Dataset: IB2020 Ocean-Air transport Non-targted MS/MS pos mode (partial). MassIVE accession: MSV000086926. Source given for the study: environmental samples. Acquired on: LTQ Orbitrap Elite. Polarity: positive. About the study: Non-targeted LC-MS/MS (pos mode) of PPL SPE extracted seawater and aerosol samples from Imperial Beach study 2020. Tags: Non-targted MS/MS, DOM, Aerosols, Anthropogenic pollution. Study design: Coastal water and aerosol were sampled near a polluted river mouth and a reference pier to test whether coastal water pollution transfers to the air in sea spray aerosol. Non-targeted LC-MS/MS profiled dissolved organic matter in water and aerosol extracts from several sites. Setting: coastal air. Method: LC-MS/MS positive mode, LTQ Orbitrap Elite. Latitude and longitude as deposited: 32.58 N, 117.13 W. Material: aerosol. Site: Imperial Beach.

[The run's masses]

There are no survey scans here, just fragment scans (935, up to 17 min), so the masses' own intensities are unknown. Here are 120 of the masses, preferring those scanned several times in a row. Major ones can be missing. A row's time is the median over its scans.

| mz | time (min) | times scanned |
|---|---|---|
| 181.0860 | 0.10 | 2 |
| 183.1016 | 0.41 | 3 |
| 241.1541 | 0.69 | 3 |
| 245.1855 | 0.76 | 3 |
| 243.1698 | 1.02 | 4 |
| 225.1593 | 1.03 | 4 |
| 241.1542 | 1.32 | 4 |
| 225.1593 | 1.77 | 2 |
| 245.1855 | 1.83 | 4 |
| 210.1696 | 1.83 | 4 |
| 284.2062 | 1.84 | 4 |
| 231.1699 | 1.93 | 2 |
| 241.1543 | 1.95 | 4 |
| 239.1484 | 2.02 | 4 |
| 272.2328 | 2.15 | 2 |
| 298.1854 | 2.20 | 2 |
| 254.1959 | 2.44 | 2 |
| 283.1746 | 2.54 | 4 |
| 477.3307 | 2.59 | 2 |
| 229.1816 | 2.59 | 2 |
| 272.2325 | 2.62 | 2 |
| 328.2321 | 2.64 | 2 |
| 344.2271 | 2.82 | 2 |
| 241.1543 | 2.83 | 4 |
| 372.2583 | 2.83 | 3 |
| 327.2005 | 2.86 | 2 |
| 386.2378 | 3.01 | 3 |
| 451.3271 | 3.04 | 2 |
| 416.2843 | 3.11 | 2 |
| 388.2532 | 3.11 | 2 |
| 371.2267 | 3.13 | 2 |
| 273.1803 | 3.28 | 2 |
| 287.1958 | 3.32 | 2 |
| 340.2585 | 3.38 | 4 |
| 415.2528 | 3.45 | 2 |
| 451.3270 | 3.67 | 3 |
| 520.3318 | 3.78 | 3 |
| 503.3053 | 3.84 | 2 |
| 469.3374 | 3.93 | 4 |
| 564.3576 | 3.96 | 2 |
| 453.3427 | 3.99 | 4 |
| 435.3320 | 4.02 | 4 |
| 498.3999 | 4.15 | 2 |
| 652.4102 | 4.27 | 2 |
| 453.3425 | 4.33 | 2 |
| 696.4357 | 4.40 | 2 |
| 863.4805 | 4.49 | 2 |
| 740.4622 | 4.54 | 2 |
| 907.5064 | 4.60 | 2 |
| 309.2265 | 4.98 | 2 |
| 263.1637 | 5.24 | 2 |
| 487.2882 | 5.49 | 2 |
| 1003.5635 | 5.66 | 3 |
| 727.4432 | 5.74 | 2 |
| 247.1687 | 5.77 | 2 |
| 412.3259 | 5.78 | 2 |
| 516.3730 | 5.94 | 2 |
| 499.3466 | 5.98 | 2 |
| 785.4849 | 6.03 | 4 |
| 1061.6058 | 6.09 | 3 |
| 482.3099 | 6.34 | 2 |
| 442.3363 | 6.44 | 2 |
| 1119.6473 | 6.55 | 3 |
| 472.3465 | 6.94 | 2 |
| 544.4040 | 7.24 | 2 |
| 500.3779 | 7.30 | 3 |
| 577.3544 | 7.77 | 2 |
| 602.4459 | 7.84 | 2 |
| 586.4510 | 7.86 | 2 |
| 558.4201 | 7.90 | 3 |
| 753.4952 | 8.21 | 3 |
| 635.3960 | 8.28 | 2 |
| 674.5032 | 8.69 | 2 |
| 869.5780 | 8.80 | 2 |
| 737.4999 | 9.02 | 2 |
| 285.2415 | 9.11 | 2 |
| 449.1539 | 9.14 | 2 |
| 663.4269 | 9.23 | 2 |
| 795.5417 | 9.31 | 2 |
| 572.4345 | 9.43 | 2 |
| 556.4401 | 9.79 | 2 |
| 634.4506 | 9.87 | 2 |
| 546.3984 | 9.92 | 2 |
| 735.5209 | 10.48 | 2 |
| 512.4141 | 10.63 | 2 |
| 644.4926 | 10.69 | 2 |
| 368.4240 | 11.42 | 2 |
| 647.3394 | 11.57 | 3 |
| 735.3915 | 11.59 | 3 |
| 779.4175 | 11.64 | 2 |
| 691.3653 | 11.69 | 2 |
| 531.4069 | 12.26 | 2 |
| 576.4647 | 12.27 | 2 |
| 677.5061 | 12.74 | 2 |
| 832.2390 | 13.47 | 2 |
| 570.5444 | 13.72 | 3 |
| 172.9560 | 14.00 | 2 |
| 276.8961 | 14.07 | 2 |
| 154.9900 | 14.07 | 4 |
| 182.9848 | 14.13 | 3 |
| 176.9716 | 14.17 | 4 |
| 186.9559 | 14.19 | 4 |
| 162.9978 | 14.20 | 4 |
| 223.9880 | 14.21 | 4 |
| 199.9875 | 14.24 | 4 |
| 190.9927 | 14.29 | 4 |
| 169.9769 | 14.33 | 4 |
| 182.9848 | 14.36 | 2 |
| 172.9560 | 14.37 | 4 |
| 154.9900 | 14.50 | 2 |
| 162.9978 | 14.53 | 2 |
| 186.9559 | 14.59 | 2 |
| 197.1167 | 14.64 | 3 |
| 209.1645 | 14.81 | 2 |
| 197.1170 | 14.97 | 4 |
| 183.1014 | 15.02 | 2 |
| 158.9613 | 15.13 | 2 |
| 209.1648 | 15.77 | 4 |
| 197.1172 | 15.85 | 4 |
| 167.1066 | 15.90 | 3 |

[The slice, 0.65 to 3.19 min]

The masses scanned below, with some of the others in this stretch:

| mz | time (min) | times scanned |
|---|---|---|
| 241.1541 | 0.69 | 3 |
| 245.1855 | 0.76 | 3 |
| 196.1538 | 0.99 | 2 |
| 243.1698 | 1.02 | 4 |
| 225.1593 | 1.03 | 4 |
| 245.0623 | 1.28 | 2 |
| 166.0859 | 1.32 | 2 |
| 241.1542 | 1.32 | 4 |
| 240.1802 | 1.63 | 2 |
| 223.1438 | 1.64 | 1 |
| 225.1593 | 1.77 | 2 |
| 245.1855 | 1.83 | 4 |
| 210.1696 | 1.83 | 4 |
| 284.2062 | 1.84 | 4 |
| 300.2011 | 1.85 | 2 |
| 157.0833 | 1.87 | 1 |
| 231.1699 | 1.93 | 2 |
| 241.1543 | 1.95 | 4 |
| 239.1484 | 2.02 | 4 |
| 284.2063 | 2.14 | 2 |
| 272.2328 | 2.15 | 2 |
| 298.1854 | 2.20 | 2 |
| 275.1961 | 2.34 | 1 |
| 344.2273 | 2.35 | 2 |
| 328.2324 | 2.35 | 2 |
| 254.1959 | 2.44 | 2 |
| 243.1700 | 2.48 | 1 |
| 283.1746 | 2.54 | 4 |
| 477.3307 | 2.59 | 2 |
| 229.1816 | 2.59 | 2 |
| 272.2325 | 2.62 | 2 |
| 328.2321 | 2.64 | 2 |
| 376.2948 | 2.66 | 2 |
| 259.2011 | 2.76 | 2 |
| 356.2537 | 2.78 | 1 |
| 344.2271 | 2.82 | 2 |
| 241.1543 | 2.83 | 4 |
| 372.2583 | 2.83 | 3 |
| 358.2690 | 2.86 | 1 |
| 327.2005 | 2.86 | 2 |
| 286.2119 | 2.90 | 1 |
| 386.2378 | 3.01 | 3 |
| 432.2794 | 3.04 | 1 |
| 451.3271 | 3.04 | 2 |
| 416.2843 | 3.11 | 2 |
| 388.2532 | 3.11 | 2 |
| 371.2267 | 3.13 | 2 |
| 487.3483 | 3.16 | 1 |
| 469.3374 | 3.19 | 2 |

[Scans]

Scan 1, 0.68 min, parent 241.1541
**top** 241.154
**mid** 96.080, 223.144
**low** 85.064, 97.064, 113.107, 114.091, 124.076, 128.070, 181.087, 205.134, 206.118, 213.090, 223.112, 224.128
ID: The ion is C12H21N2O3+.
Peaks: 85.064 C5H9O+; 96.080 C6H10N+; 97.064 C6H9O+; 113.107 C6H13N2+; 114.091 C6H12NO+; 128.070 C6H10NO2+; 205.134 C12H17N2O+ (2 H2O lost); 206.118 C12H16NO2+ (H2O + NH3 lost); 223.144 C12H19N2O2+ (H2O lost); 224.128 C12H18NO3+ (NH3 lost); 241.154 C12H21N2O3+ precursor

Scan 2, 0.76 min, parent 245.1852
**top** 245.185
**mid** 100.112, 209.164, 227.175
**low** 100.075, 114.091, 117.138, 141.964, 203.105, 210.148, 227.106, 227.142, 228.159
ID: Likely formula C12H24N2O3 ([M+H]+, ion C12H25N2O3+).
Peaks: 100.112 C6H14N+; 117.138 C6H17N2+; 209.164 C12H21N2O+ (2 H2O lost); 210.148 C12H20NO2+ (H2O + NH3 lost); 227.175 C12H23N2O2+ (H2O lost); 228.159 C12H22NO3+ (NH3 lost); 245.185 C12H25N2O3+ precursor
Candidates for C12H24N2O3 [M+H]+, with the chance of each: 6-(6-aminohexylamino)-6-oxohexanoic acid, NCCCCCCNC(=O)CCCCC(=O)O (in silico) 22%; something else 78%

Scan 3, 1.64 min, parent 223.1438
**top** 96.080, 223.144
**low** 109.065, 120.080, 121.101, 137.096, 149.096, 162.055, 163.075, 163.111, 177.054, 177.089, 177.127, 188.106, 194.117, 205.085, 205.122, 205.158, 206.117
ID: The ion is C12H19N2O2+.
Peaks: 96.080 C6H10N+; 120.080 C8H10N+; 206.117 C12H16NO2+ (NH3 lost); 223.144 C12H19N2O2+ precursor

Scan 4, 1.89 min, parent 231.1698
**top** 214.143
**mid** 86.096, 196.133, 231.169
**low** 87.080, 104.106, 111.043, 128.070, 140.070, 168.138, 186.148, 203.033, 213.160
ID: Likely formula C11H22N2O3 ([M+H]+, ion C11H23N2O3+). Class: Fatty Acyls.
Peaks: 86.096 C5H12N+; 128.070 C6H10NO2+; 186.148 C10H20NO2+ (CH3NO lost); 196.133 C11H18NO2+ (H2O + NH3 lost); 214.143 C11H20NO3+ (NH3 lost); 231.169 C11H23N2O3+ precursor
Candidates for C11H22N2O3 [M+H]+, with the chance of each: NC(=O)CCCCC(=O)NCCCCCO (in silico) 14%; something else 86%

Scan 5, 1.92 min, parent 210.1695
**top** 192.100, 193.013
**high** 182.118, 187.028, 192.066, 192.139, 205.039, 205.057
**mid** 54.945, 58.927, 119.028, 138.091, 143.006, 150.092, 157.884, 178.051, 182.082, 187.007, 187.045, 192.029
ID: Best ion formula, uncertain: C9H24NO4+. Another ion of the same compound would help confirm this.

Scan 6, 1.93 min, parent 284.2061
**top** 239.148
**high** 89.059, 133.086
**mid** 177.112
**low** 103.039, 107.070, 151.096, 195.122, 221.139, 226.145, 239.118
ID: [M+NH4]+ of C12H26O6; best candidate, uncertain: 3,6,9,12,15-Pentaoxaheptadecan-1-ol, CCOCCOCCOCCOCCOCCO.
Peaks: 89.059 C4H9O2+; 107.070 C4H11O3+; 133.086 C6H13O3+; 151.096 C6H15O4+; 195.122 C8H19O5+ (C4H11NO lost); 239.148 C10H23O6+ (C2H7N lost)
Candidates for C12H26O6 [M+NH4]+, with the chance of each: 3,6,9,12,15-Pentaoxaheptadecan-1-ol, CCOCCOCCOCCOCCOCCO 54%; something else 46%

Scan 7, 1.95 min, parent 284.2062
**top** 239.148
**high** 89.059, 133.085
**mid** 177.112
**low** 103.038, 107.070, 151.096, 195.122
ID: [M+NH4]+ of C12H26O6; best candidate, uncertain: 3,6,9,12,15-Pentaoxaheptadecan-1-ol, CCOCCOCCOCCOCCOCCO. Class: Organooxygen compounds.
Peaks: 89.059 C4H9O2+; 107.070 C4H11O3+; 133.085 C6H13O3+; 151.096 C6H15O4+; 195.122 C8H19O5+ (C4H11NO lost); 239.148 C10H23O6+ (C2H7N lost)
Candidates for C12H26O6 [M+NH4]+, with the chance of each: 3,6,9,12,15-Pentaoxaheptadecan-1-ol, CCOCCOCCOCCOCCOCCO 55%; something else 45%

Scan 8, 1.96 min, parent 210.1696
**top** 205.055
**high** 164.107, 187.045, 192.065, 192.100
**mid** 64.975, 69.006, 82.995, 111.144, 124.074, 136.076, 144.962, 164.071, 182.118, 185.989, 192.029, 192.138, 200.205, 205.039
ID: Best ion formula, uncertain: C9H24NO4+. Another ion of the same compound would help confirm this.

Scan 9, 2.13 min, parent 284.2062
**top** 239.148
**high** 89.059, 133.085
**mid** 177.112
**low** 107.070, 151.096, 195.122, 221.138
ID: [M+NH4]+ of C12H26O6; best candidate, uncertain: 3,6,9,12,15-Pentaoxaheptadecan-1-ol, CCOCCOCCOCCOCCOCCO.
Peaks: 89.059 C4H9O2+; 133.085 C6H13O3+; 151.096 C6H15O4+; 195.122 C8H19O5+ (C4H11NO lost); 239.148 C10H23O6+ (C2H7N lost)
Candidates for C12H26O6 [M+NH4]+, with the chance of each: 3,6,9,12,15-Pentaoxaheptadecan-1-ol, CCOCCOCCOCCOCCOCCO 55%; something else 45%

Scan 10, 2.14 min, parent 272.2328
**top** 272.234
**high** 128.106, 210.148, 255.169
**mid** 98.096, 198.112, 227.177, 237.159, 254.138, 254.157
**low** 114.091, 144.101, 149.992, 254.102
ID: Best ion formula, uncertain: C14H30N3O2+. A better scan would help confirm this.

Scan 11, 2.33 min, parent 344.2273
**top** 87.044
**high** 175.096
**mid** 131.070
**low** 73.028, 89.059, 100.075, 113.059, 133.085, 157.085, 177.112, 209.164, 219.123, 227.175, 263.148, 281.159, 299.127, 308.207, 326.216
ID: [M+NH4]+ of C14H30O8; best candidate, uncertain: heptaethylene glycol, OCCOCCOCCOCCOCCOCCOCCO.
Peaks: 87.044 C4H7O2+; 89.059 C4H9O2+; 131.070 C6H11O3+; 157.085 C8H13O3+; 175.096 C8H15O4+; 263.148 C12H23O6+
Candidates for C14H30O8 [M+NH4]+, with the chance of each: heptaethylene glycol, OCCOCCOCCOCCOCCOCCOCCO 67%; something else 33%

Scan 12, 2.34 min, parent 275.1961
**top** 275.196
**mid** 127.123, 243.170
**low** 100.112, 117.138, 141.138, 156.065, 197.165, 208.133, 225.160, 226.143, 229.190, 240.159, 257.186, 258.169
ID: Likely formula C13H26N2O4 ([M+H]+, ion C13H27N2O4+).
Peaks: 100.112 C6H14N+; 117.138 C6H17N2+; 127.123 C7H15N2+; 197.165 C11H21N2O+ (C2H6O3 lost); 225.160 C12H21N2O2+; 226.143 C12H20NO3+; 243.170 C12H23N2O3+ (CH4O lost); 257.186 C13H25N2O3+ (H2O lost); 275.196 C13H27N2O4+ precursor

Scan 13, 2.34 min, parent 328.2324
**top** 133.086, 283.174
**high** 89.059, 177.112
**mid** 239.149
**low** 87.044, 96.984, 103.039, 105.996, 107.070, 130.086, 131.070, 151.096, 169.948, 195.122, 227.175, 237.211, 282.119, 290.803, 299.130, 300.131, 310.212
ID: Likely formula C14H30O7 ([M+NH4]+, ion C14H34NO7+). Class: Organooxygen compounds.
Peaks: 89.059 C4H9O2+; 107.070 C4H11O3+; 133.086 C6H13O3+; 177.112 C8H17O4+; 195.122 C8H19O5+; 239.149 C10H23O6+ (C4H11NO lost); 283.174 C12H27O7+ (C2H7N lost)
Candidates for C14H30O7 [M+NH4]+, with the chance of each: CCOCCOCCOCCOCCOCCOCCO 61%; something else 39%

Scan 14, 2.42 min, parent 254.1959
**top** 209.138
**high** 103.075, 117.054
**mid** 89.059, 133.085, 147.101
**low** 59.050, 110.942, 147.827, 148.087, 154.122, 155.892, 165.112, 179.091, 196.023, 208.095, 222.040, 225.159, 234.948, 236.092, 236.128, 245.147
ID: Likely formula C11H24O5 ([M+NH4]+, ion C11H28NO5+).
Peaks: 59.050 C3H7O+; 89.059 C4H9O2+; 103.075 C5H11O2+; 117.054 C5H9O3+; 133.085 C6H13O3+; 154.122 C9H16NO+; 209.138 C9H21O5+ (C2H7N lost)
Candidates for C11H24O5 [M+NH4]+, with the chance of each: 1-[2-[2-(2-ethoxyethoxy)ethoxy]ethoxy]-2-methoxyethane, CCOCCOCCOCCOCCOC 12%; something else 88%

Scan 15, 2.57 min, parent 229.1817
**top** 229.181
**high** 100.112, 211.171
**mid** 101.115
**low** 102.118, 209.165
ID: Precursor loses H2O to 211.171.

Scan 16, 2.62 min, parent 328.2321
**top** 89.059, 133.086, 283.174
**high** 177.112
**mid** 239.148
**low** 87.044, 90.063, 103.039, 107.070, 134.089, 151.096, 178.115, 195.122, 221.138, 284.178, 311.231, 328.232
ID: Likely formula C14H30O7 ([M+NH4]+, ion C14H34NO7+).
Peaks: 89.059 C4H9O2+; 107.070 C4H11O3+; 133.086 C6H13O3+; 151.096 C6H15O4+; 177.112 C8H17O4+; 195.122 C8H19O5+; 239.148 C10H23O6+ (C4H11NO lost); 283.174 C12H27O7+ (C2H7N lost); 328.232 C14H34NO7+ precursor
Candidates for C14H30O7 [M+NH4]+, with the chance of each: CCOCCOCCOCCOCCOCCOCCO 61%; something else 39%

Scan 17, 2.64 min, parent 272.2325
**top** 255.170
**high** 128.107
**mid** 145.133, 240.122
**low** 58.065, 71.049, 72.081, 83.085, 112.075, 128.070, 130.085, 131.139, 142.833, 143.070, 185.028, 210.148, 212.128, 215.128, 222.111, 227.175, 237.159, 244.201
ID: Low-mass fragments fit 145.133 C7H17N2O+, 128.107 C7H14NO+, 128.070 C6H10NO2+, 83.085 C6H11+.

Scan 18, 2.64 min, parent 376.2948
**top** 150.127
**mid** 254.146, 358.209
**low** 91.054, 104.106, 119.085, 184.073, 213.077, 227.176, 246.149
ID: Likely formula C22H37N3O2 ([M+H]+, ion C22H38N3O2+).
Peaks: 119.085 C9H11+; 150.127 C10H16N+

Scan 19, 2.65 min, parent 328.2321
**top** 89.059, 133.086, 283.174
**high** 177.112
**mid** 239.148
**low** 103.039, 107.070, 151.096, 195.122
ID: Likely formula C14H30O7 ([M+NH4]+, ion C14H34NO7+). Class: Organooxygen compounds.
Peaks: 89.059 C4H9O2+; 103.039 C4H7O3+; 107.070 C4H11O3+; 133.086 C6H13O3+; 151.096 C6H15O4+; 177.112 C8H17O4+; 195.122 C8H19O5+; 239.148 C10H23O6+ (C4H11NO lost); 283.174 C12H27O7+ (C2H7N lost)
Candidates for C14H30O7 [M+NH4]+, with the chance of each: CCOCCOCCOCCOCCOCCOCCO 61%; something else 39%

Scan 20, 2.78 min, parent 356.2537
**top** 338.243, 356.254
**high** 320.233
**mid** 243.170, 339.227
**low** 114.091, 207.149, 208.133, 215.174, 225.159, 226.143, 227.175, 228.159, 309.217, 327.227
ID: Likely formula C18H33N3O4 ([M+H]+, ion C18H34N3O4+).
Peaks: 114.091 C6H12NO+; 226.143 C12H20NO3+; 243.170 C12H23N2O3+; 320.233 C18H30N3O2+ (2 H2O lost); 338.243 C18H32N3O3+ (H2O lost); 339.227 C18H31N2O4+ (NH3 lost); 356.254 C18H34N3O4+ precursor

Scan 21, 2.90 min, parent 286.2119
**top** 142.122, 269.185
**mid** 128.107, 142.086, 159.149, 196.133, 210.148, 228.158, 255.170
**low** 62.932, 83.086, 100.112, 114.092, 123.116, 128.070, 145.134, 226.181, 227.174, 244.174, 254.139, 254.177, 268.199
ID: Likely formula C14H27N3O3 ([M+H]+, ion C14H28N3O3+).
Peaks: 100.112 C6H14N+; 128.070 C6H10NO2+; 128.107 C7H14NO+; 142.086 C7H12NO2+; 142.122 C8H16NO+; 145.134 C7H17N2O+; 159.149 C8H19N2O+; 196.133 C11H18NO2+ (C3H10N2O lost); 210.148 C12H20NO2+ (C2H8N2O lost); 228.158 C12H22NO3+ (C2H6N2 lost); 255.170 C13H23N2O3+ (CH5N lost); 269.185 C14H25N2O3+ (NH3 lost)
Candidates for C14H27N3O3 [M+H]+, with the chance of each: CC(=O)NCCCCCCNC(=O)CCCCC(N)=O (in silico) 19%; something else 81%

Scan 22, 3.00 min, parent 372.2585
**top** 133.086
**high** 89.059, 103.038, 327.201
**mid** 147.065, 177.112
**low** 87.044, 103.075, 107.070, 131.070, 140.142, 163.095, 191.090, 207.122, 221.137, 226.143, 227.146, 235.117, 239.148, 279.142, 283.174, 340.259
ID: Likely formula C16H34O8 ([M+NH4]+, ion C16H38NO8+). Class: Organooxygen compounds.
Peaks: 87.044 C4H7O2+; 89.059 C4H9O2+; 103.038 C4H7O3+; 103.075 C5H11O2+; 107.070 C4H11O3+; 131.070 C6H11O3+; 133.086 C6H13O3+; 147.065 C6H11O4+; 163.095 C7H15O4+; 177.112 C8H17O4+; 191.090 C8H15O5+; 239.148 C10H23O6+; 283.174 C12H27O7+ (C4H11NO lost); 327.201 C14H31O8+ (C2H7N lost)

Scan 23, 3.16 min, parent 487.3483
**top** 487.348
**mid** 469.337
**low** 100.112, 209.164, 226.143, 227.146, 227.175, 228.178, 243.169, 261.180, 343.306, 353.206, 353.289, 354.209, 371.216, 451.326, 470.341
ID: Best ion formula, uncertain: C24H47N4O6+. Another ion of the same compound would help confirm this.
Peaks: 100.112 C6H14N+; 209.164 C12H21N2O+; 226.143 C12H20NO3+; 227.175 C12H23N2O2+; 243.169 C12H23N2O3+; 261.180 C12H25N2O4+; 343.306 C18H39N4O2+; 353.289 C19H37N4O2+; 371.216 C18H31N2O6+; 451.326 C24H43N4O4+ (2 H2O lost); 469.337 C24H45N4O5+ (H2O lost); 487.348 C24H47N4O6+ precursor

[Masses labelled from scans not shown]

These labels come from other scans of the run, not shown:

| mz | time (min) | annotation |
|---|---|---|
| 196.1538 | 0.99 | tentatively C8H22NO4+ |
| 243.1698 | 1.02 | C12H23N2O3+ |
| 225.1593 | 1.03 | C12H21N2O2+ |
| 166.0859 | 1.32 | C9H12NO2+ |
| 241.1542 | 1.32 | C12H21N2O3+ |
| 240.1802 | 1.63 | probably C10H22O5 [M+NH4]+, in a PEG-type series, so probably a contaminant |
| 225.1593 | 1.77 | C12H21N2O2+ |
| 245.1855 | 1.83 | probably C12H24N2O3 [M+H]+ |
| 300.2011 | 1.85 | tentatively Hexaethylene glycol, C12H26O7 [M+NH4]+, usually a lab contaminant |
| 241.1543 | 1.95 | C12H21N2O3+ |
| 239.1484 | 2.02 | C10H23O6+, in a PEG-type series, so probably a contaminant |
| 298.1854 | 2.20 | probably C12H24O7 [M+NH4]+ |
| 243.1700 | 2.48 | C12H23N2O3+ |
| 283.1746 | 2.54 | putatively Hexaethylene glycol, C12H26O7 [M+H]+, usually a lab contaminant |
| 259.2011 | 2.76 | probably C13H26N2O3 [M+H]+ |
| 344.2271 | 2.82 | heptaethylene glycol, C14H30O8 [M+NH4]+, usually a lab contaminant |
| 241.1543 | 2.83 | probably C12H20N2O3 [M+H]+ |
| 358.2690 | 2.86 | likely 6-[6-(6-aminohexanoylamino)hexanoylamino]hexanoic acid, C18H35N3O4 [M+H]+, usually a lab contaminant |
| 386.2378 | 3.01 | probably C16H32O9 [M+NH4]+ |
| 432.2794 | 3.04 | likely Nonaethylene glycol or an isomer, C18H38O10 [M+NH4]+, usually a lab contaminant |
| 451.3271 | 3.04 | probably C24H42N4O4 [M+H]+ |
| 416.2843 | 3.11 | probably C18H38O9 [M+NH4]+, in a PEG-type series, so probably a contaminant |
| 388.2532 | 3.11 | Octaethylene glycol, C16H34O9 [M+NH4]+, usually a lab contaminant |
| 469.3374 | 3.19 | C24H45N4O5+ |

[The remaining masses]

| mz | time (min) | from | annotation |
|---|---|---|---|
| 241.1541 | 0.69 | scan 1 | C12H21N2O3+ |
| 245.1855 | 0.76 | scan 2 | probably C12H24N2O3 [M+H]+ |
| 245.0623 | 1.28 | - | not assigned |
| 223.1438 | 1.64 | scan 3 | C12H19N2O2+ |
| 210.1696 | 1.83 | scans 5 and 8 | tentatively C9H24NO4+ |
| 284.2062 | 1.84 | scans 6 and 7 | tentatively 3,6,9,12,15-Pentaoxaheptadecan-1-ol, C12H26O6 [M+NH4]+, usually a lab contaminant |
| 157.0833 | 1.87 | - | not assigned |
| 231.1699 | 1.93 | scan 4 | probably C11H22N2O3 [M+H]+ |
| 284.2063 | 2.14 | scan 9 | tentatively 3,6,9,12,15-Pentaoxaheptadecan-1-ol, C12H26O6 [M+NH4]+, usually a lab contaminant |
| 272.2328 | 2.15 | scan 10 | tentatively C14H30N3O2+ |
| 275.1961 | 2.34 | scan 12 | probably C13H26N2O4 [M+H]+ |
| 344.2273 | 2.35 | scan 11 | tentatively heptaethylene glycol, C14H30O8 [M+NH4]+, usually a lab contaminant |
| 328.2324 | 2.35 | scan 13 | probably C14H30O7 [M+NH4]+, in a PEG-type series, so probably a contaminant |
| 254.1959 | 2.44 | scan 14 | probably C11H24O5 [M+NH4]+ |
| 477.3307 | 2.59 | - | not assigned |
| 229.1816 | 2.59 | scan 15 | not assigned |
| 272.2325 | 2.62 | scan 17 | not assigned |
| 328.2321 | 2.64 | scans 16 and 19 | probably C14H30O7 [M+NH4]+, in a PEG-type series, so probably a contaminant |
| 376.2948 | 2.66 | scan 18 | probably C22H37N3O2 [M+H]+ |
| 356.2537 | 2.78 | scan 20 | probably C18H33N3O4 [M+H]+ |
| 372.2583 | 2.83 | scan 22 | probably C16H34O8 [M+NH4]+, in a PEG-type series, so probably a contaminant |
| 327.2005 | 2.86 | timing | probably [M+H]+ of the molecule that gives 344.2271 (heptaethylene glycol), usually a lab contaminant |
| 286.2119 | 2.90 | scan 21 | probably C14H27N3O3 [M+H]+ |
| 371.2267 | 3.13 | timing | probably [M+H]+ of the molecule that gives 388.2532 (Octaethylene glycol), usually a lab contaminant |
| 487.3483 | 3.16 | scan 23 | tentatively C24H47N4O6+ |

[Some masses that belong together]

- At 2.82 min, 2 masses probably come from one molecule, heptaethylene glycol (C14H30O8), usually a lab contaminant: 344.2271 [M+NH4]+ and 327.2005 [M+H]+.
- At 3.11 min, 2 masses probably come from one molecule, Octaethylene glycol (C16H34O9), usually a lab contaminant: 388.2532 [M+NH4]+ and 371.2267 [M+H]+.